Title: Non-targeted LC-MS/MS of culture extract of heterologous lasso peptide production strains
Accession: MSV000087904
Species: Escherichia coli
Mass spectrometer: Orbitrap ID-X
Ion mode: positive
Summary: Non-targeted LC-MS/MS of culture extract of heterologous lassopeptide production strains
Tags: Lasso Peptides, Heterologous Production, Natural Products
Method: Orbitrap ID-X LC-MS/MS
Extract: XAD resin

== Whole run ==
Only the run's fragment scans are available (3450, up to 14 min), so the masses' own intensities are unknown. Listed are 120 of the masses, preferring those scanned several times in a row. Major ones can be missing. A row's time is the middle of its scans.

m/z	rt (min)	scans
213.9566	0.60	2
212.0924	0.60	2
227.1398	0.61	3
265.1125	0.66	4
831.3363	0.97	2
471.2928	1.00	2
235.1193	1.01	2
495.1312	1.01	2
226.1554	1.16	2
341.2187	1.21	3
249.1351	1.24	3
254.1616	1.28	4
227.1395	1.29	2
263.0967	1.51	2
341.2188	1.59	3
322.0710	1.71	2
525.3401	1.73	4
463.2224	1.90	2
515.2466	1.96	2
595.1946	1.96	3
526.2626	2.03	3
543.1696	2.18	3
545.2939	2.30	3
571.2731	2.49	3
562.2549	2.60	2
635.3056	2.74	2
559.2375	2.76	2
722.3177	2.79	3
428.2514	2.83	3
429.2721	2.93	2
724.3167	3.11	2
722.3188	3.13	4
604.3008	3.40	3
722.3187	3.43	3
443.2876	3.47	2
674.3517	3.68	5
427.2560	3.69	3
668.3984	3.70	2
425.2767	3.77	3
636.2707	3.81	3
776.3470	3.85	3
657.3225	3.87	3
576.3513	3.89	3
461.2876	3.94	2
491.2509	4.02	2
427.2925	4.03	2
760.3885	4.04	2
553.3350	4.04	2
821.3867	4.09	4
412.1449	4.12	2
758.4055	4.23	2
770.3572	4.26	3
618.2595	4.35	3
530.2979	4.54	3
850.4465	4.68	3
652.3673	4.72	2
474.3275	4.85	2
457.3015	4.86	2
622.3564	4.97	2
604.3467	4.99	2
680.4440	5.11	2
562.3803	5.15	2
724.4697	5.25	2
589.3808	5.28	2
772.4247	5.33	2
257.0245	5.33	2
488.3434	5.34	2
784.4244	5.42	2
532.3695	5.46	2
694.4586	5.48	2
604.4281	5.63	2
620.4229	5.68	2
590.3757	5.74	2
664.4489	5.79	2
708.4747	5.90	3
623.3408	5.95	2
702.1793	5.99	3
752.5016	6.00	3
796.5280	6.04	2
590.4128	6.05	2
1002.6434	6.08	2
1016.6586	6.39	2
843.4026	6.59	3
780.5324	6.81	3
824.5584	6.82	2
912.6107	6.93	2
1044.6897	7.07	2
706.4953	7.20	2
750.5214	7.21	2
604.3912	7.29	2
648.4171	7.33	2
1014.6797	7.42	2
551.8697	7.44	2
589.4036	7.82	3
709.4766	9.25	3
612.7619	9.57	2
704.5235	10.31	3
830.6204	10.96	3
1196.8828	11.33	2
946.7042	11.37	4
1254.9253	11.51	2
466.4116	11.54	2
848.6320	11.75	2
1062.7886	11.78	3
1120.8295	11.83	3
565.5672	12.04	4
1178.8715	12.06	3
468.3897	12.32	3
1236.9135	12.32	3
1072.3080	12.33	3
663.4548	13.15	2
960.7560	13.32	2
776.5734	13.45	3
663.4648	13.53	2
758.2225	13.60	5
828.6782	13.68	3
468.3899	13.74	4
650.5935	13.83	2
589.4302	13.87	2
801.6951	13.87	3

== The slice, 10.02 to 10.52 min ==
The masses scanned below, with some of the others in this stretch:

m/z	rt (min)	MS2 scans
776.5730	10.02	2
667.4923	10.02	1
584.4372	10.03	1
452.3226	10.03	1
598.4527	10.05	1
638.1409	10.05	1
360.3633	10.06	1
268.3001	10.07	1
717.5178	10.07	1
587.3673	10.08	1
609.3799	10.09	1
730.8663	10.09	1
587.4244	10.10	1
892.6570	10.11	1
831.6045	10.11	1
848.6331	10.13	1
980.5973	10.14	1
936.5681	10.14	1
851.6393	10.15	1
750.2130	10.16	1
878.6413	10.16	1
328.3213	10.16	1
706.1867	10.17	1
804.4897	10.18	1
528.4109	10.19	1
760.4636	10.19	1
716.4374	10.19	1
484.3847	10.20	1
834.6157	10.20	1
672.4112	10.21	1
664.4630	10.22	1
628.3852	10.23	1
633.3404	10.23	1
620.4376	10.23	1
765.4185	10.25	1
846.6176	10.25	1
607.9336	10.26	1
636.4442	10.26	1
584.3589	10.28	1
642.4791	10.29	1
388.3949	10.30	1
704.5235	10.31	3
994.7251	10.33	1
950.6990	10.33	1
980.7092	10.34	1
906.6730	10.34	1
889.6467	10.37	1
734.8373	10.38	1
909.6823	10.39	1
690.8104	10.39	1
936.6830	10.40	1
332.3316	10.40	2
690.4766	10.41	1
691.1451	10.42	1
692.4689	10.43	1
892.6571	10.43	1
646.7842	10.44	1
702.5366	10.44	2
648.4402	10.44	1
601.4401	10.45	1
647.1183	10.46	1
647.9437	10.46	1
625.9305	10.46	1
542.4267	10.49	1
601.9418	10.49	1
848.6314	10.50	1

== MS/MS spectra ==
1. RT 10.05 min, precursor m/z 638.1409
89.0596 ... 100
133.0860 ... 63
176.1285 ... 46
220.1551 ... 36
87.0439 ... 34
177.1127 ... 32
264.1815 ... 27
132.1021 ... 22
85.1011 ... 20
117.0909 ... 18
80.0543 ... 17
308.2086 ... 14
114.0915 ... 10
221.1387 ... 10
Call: By mass alone: 132.1021 C6H14NO2+, 117.0909 C6H13O2+, 114.0915 C6H12NO+, 89.0596 C4H9O2+, 87.0439 C4H7O2+, 85.1011 C6H13+.

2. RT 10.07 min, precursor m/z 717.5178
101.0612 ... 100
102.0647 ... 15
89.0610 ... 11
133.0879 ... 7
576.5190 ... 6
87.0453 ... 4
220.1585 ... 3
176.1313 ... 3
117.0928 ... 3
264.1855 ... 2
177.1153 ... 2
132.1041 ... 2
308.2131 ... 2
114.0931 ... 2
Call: Ion formula probably C38H74N2O8P+. This ion alone may not settle the call.

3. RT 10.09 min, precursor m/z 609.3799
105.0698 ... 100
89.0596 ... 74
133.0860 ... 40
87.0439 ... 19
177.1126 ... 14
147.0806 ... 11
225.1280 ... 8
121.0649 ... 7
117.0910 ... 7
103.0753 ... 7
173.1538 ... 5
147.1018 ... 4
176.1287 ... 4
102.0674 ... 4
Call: By mass alone: 173.1538 C10H21O2+, 121.0649 C8H9O+, 117.0910 C6H13O2+, 105.0698 C8H9+, 103.0753 C5H11O2+, 89.0596 C4H9O2+, 87.0439 C4H7O2+.

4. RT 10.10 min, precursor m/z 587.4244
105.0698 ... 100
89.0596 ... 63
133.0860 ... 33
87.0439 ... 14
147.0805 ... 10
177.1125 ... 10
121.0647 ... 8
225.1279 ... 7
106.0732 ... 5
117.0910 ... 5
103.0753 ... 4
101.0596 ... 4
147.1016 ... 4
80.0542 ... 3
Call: By mass alone: 121.0647 C8H9O+, 117.0910 C6H13O2+, 105.0698 C8H9+, 89.0596 C4H9O2+, 87.0439 C4H7O2+.

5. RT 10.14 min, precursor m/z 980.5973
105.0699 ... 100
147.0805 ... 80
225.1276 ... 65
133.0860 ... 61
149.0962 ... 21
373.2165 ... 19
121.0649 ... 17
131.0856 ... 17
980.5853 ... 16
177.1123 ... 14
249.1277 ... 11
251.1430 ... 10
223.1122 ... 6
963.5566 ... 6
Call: By mass alone: 149.0962 C10H13O+, 131.0856 C10H11+, 121.0649 C8H9O+, 105.0699 C8H9+.

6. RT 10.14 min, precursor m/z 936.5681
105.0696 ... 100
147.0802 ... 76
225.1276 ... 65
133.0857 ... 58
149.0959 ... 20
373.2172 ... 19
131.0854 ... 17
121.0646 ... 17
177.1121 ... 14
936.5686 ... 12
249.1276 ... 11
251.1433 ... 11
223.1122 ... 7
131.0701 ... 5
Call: By mass alone: 131.0854 C10H11+, 105.0696 C8H9+.

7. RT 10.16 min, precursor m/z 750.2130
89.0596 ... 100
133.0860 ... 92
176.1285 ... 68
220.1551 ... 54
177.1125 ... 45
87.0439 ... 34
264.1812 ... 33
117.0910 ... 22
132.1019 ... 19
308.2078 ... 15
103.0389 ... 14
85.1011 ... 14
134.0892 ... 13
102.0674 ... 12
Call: By mass alone: 132.1019 C6H14NO2+, 117.0910 C6H13O2+, 103.0389 C4H7O3+, 89.0596 C4H9O2+, 87.0439 C4H7O2+, 85.1011 C6H13+.

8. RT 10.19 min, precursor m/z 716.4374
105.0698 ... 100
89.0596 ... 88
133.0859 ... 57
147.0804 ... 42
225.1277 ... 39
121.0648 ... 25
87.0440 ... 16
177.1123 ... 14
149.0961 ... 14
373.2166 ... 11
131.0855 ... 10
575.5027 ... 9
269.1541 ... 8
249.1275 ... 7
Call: Ion formula probably C40H62NO10+. Estimated probability 0.57.
Peak assignments:
- 373.2166 C26H29O2+
- 269.1541 C18H21O2+
- 249.1275 C18H17O+
- 225.1277 C16H17O+
- 149.0961 C10H13O+
- 147.0804 C10H11O+
- 131.0855 C10H11+
- 121.0648 C8H9O+
- 105.0698 C8H9+
- 87.0440 C4H7O2+

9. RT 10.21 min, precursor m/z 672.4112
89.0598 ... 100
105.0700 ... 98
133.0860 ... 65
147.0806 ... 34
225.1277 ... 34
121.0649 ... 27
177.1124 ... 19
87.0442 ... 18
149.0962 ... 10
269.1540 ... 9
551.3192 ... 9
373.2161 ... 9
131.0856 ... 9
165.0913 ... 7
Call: Ion formula probably C38H58NO9+. A better scan would help confirm this. Estimated probability 0.73.
Peak assignments:
- 551.3192 C30H47O9+
- 269.1540 C18H21O2+
- 225.1277 C16H17O+
- 165.0913 C10H13O2+
- 149.0962 C10H13O+
- 147.0806 C10H11O+
- 131.0856 C10H11+
- 121.0649 C8H9O+
- 105.0700 C8H9+
- 87.0442 C4H7O2+
Structure candidates for C38H54O9 [M+NH4]+, most likely first:
- CC(OCCOCCOCCOCCOCCOCCOCCOCCOc1ccc(C(C)c2ccccc2)cc1)c1ccccc1 (in silico): 0.10
- none of these: 0.90

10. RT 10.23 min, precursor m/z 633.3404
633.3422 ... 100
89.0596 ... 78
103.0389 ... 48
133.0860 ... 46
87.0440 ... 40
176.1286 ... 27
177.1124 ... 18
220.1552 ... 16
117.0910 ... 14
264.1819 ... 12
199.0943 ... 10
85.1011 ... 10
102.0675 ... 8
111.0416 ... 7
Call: Ion formula probably C36H50NaO8+. This ion alone may not settle the call. Estimated probability 0.76.
Peak assignments:
- 633.3422 precursor
- 199.0943 C8H16NaO4+
- 117.0910 C6H13O2+
- 111.0416 C4H8NaO2+
- 103.0389 C4H7O3+
- 87.0440 C4H7O2+
- 85.1011 C6H13+

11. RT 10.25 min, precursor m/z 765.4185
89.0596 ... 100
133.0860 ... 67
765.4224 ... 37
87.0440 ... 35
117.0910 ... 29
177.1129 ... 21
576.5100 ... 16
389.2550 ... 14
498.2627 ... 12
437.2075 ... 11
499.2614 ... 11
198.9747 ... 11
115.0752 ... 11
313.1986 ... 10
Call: By mass alone: 117.0910 C6H13O2+, 115.0752 C6H11O2+, 89.0596 C4H9O2+, 87.0440 C4H7O2+.

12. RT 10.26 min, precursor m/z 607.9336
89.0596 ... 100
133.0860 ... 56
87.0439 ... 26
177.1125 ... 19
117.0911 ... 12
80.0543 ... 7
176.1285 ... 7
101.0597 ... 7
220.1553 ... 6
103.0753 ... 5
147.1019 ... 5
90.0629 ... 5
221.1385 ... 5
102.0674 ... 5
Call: By mass alone: 147.1019 C7H15O3+, 117.0911 C6H13O2+, 103.0753 C5H11O2+, 101.0597 C5H9O2+, 89.0596 C4H9O2+, 87.0439 C4H7O2+.

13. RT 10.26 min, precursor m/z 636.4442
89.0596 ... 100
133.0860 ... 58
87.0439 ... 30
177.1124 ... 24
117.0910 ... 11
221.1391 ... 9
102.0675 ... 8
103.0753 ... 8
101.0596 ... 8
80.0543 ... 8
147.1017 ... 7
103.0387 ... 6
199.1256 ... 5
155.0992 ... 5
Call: By mass alone: 147.1017 C7H15O3+, 117.0910 C6H13O2+, 103.0753 C5H11O2+, 103.0387 C4H7O3+, 101.0596 C5H9O2+, 89.0596 C4H9O2+, 87.0439 C4H7O2+. Tentative formulas, best first: C31H62N3O10+, score 0.44.

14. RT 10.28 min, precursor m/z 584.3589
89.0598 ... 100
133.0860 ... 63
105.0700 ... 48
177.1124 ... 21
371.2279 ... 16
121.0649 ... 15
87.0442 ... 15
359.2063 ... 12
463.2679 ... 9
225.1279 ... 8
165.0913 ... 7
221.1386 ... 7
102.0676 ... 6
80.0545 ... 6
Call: By mass alone: 121.0649 C8H9O+, 105.0700 C8H9+, 89.0598 C4H9O2+, 87.0442 C4H7O2+.

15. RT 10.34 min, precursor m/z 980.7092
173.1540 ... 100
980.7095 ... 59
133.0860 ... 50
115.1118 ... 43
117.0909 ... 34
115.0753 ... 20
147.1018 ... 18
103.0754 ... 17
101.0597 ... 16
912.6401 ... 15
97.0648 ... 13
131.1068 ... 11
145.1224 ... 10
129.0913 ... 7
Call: By mass alone: 173.1540 C10H21O2+, 147.1018 C7H15O3+, 145.1224 C8H17O2+, 131.1068 C7H15O2+, 129.0913 C7H13O2+, 117.0909 C6H13O2+, 115.1118 C7H15O+, 115.0753 C6H11O2+, 103.0754 C5H11O2+, 101.0597 C5H9O2+, 97.0648 C6H9O+.

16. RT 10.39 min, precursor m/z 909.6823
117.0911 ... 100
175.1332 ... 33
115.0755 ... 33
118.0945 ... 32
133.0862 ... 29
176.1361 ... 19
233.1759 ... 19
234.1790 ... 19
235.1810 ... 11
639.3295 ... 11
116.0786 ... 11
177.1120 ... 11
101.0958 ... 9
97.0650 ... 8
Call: By mass alone: 117.0911 C6H13O2+, 115.0755 C6H11O2+, 97.0650 C6H9O+.

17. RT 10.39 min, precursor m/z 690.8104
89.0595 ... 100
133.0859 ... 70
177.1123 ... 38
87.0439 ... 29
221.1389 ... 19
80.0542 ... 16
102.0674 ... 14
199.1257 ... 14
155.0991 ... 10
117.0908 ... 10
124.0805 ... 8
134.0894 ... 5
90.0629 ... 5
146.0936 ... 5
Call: By mass alone: 89.0595 C4H9O2+, 87.0439 C4H7O2+.

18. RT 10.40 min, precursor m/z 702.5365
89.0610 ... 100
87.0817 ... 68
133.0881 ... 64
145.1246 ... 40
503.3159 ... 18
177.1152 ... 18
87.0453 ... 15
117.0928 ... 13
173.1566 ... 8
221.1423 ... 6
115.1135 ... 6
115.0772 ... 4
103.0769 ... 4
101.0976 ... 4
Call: Ion formula probably C35H76NO12+.

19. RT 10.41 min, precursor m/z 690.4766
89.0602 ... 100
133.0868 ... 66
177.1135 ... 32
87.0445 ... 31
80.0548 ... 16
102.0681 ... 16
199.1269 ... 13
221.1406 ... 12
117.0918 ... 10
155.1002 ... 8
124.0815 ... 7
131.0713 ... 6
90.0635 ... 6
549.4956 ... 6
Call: By mass alone: 117.0918 C6H13O2+, 89.0602 C4H9O2+, 87.0445 C4H7O2+.

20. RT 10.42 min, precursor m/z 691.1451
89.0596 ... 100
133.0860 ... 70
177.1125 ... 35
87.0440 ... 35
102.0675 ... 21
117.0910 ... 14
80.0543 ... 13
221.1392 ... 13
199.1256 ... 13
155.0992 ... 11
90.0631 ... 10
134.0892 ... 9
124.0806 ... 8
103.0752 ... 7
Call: By mass alone: 117.0910 C6H13O2+, 103.0752 C5H11O2+, 89.0596 C4H9O2+, 87.0440 C4H7O2+.

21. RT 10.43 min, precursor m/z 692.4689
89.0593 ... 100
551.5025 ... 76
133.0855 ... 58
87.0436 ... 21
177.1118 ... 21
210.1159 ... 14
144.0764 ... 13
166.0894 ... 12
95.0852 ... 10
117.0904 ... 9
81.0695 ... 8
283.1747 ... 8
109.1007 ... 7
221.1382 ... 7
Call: By mass alone: 144.0764 C5H10N3O2+, 109.1007 C8H13+, 95.0852 C7H11+, 89.0593 C4H9O2+, 87.0436 C4H7O2+, 81.0695 C6H9+.

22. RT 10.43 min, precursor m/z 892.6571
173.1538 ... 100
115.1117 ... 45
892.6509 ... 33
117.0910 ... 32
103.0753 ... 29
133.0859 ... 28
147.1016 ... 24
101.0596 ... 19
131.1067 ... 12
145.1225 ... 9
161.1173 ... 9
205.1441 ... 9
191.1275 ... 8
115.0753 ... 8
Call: By mass alone: 173.1538 C10H21O2+, 161.1173 C8H17O3+, 147.1016 C7H15O3+, 145.1225 C8H17O2+, 131.1067 C7H15O2+, 117.0910 C6H13O2+, 115.1117 C7H15O+, 115.0753 C6H11O2+, 103.0753 C5H11O2+, 101.0596 C5H9O2+.

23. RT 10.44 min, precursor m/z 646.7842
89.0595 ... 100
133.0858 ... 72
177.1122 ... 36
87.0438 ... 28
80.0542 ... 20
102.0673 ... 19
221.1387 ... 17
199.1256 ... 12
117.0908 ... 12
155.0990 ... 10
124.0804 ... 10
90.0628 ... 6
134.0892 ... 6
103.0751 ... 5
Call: By mass alone: 89.0595 C4H9O2+, 87.0438 C4H7O2+.

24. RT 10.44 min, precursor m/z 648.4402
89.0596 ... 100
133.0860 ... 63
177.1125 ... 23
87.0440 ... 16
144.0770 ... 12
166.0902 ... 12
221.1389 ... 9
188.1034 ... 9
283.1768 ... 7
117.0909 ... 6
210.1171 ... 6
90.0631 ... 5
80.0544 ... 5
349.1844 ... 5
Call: By mass alone: 144.0770 C5H10N3O2+, 117.0909 C6H13O2+, 89.0596 C4H9O2+, 87.0440 C4H7O2+.

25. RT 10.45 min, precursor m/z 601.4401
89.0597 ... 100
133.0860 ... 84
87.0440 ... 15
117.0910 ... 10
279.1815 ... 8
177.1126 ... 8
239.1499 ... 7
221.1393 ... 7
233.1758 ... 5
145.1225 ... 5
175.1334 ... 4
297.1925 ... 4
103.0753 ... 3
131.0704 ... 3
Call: By mass alone: 145.1225 C8H17O2+, 117.0910 C6H13O2+, 89.0597 C4H9O2+, 87.0440 C4H7O2+.

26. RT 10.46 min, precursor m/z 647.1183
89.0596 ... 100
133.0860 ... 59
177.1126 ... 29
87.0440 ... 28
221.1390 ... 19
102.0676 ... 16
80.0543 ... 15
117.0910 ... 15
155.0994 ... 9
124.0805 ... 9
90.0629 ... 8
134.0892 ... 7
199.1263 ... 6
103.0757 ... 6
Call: By mass alone: 117.0910 C6H13O2+, 103.0757 C5H11O2+, 89.0596 C4H9O2+, 87.0440 C4H7O2+.

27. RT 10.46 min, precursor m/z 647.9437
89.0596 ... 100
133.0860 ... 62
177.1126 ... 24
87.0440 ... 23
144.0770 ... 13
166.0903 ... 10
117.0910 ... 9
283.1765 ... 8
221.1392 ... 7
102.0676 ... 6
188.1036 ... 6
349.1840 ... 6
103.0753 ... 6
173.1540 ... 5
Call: By mass alone: 173.1540 C10H21O2+, 144.0770 C5H10N3O2+, 117.0910 C6H13O2+, 103.0753 C5H11O2+, 89.0596 C4H9O2+, 87.0440 C4H7O2+.

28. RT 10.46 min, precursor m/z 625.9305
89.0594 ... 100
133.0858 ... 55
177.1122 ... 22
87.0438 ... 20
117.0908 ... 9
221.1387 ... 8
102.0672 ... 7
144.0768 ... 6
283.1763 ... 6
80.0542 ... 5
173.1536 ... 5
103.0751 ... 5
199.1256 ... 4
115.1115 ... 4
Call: By mass alone: 144.0768 C5H10N3O2+, 89.0594 C4H9O2+, 87.0438 C4H7O2+.

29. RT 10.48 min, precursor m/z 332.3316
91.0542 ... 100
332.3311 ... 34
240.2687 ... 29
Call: [M]+ of C23H42N: Benzyl-dimethyl-tetradecylammonium, CCCCCCCCCCCCCC[N+](C)(C)Cc1ccccc1, or an isomer much like it. Estimated probability 0.97.
Peak assignments:
- 332.3311 precursor
- 240.2687 C16H34N+ (loss of C7H8)
- 91.0542 C7H7+

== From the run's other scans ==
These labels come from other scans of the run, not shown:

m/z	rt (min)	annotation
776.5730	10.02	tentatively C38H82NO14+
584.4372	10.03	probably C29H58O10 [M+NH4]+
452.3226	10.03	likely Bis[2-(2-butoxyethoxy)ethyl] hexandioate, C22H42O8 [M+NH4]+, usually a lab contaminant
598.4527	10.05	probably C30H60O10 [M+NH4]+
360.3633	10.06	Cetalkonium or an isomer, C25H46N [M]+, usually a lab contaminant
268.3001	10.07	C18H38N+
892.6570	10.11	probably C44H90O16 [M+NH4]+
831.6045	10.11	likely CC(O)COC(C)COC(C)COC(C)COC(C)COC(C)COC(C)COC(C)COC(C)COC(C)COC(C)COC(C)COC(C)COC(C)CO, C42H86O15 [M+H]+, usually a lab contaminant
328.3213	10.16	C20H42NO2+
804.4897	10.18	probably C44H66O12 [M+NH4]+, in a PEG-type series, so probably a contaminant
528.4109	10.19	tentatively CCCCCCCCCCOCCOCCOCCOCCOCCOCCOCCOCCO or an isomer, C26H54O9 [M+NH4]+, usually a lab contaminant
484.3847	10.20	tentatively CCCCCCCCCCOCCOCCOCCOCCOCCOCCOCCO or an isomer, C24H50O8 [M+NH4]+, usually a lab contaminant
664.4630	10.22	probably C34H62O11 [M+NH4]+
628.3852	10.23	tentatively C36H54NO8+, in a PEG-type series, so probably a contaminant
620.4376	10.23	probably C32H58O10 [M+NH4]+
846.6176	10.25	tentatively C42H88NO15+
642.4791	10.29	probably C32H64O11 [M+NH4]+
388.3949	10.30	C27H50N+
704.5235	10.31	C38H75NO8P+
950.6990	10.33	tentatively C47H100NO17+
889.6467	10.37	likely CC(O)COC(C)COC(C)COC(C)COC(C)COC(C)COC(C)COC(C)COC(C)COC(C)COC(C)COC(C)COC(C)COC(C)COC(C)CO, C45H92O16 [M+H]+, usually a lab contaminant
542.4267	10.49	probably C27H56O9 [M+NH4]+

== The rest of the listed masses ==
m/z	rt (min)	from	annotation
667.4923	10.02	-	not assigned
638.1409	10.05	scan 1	not assigned
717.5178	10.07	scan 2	tentatively C38H74N2O8P+
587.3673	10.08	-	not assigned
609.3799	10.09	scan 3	not assigned
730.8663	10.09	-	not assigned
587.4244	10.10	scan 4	not assigned
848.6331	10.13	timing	probably [M+NH4]+ of the molecule that gives 831.6045 (C42H86O15), usually a lab contaminant
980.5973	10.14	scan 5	not assigned
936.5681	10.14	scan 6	not assigned
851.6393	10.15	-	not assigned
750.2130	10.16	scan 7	not assigned
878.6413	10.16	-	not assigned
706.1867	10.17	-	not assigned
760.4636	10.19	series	probably an ethoxylated polymer, one of a series with steps of C2H4O
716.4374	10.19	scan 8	tentatively C40H62NO10+, in a PEG-type series, so probably a contaminant
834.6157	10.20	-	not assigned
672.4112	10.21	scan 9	tentatively C38H58NO9+, in a PEG-type series, so probably a contaminant
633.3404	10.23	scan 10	tentatively C36H50NaO8+
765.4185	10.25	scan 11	not assigned
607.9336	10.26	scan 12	not assigned
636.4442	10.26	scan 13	not assigned
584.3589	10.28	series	probably an ethoxylated polymer, one of a series with steps of C2H4O
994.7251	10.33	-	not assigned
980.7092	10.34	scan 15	not assigned
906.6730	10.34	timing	probably [M+NH4]+ of the molecule that gives 889.6467 (C45H92O16), usually a lab contaminant
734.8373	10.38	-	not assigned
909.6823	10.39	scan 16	not assigned
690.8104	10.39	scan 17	not assigned
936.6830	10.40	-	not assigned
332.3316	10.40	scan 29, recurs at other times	Benzyl-dimethyl-tetradecylammonium or an isomer, C23H42N [M]+, usually a lab contaminant (perhaps background, or a peak's tail)
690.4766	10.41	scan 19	not assigned
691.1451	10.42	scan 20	not assigned
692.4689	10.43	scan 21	not assigned
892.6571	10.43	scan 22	not assigned
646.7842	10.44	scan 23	not assigned
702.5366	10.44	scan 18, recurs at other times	tentatively C35H76NO12+ (perhaps background, or a peak's tail)
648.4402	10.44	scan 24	not assigned
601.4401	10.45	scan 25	not assigned
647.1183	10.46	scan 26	not assigned
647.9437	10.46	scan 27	not assigned
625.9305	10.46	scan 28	not assigned
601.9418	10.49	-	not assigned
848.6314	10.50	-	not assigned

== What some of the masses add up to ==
- At 10.11 min, 2 masses probably come from one molecule, likely CC(O)COC(C)COC(C)COC(C)COC(C)COC(C)COC(C)COC(C)COC(C)COC(C)COC(C)COC(C)COC(C)COC(C)CO (C42H86O15), usually a lab contaminant: 831.6045 [M+H]+ and 848.6331 [M+NH4]+.
- At 10.37 min, 2 masses probably come from one molecule, likely CC(O)COC(C)COC(C)COC(C)COC(C)COC(C)COC(C)COC(C)COC(C)COC(C)COC(C)COC(C)COC(C)COC(C)COC(C)CO (C45H92O16), usually a lab contaminant: 889.6467 [M+H]+ and 906.6730 [M+NH4]+.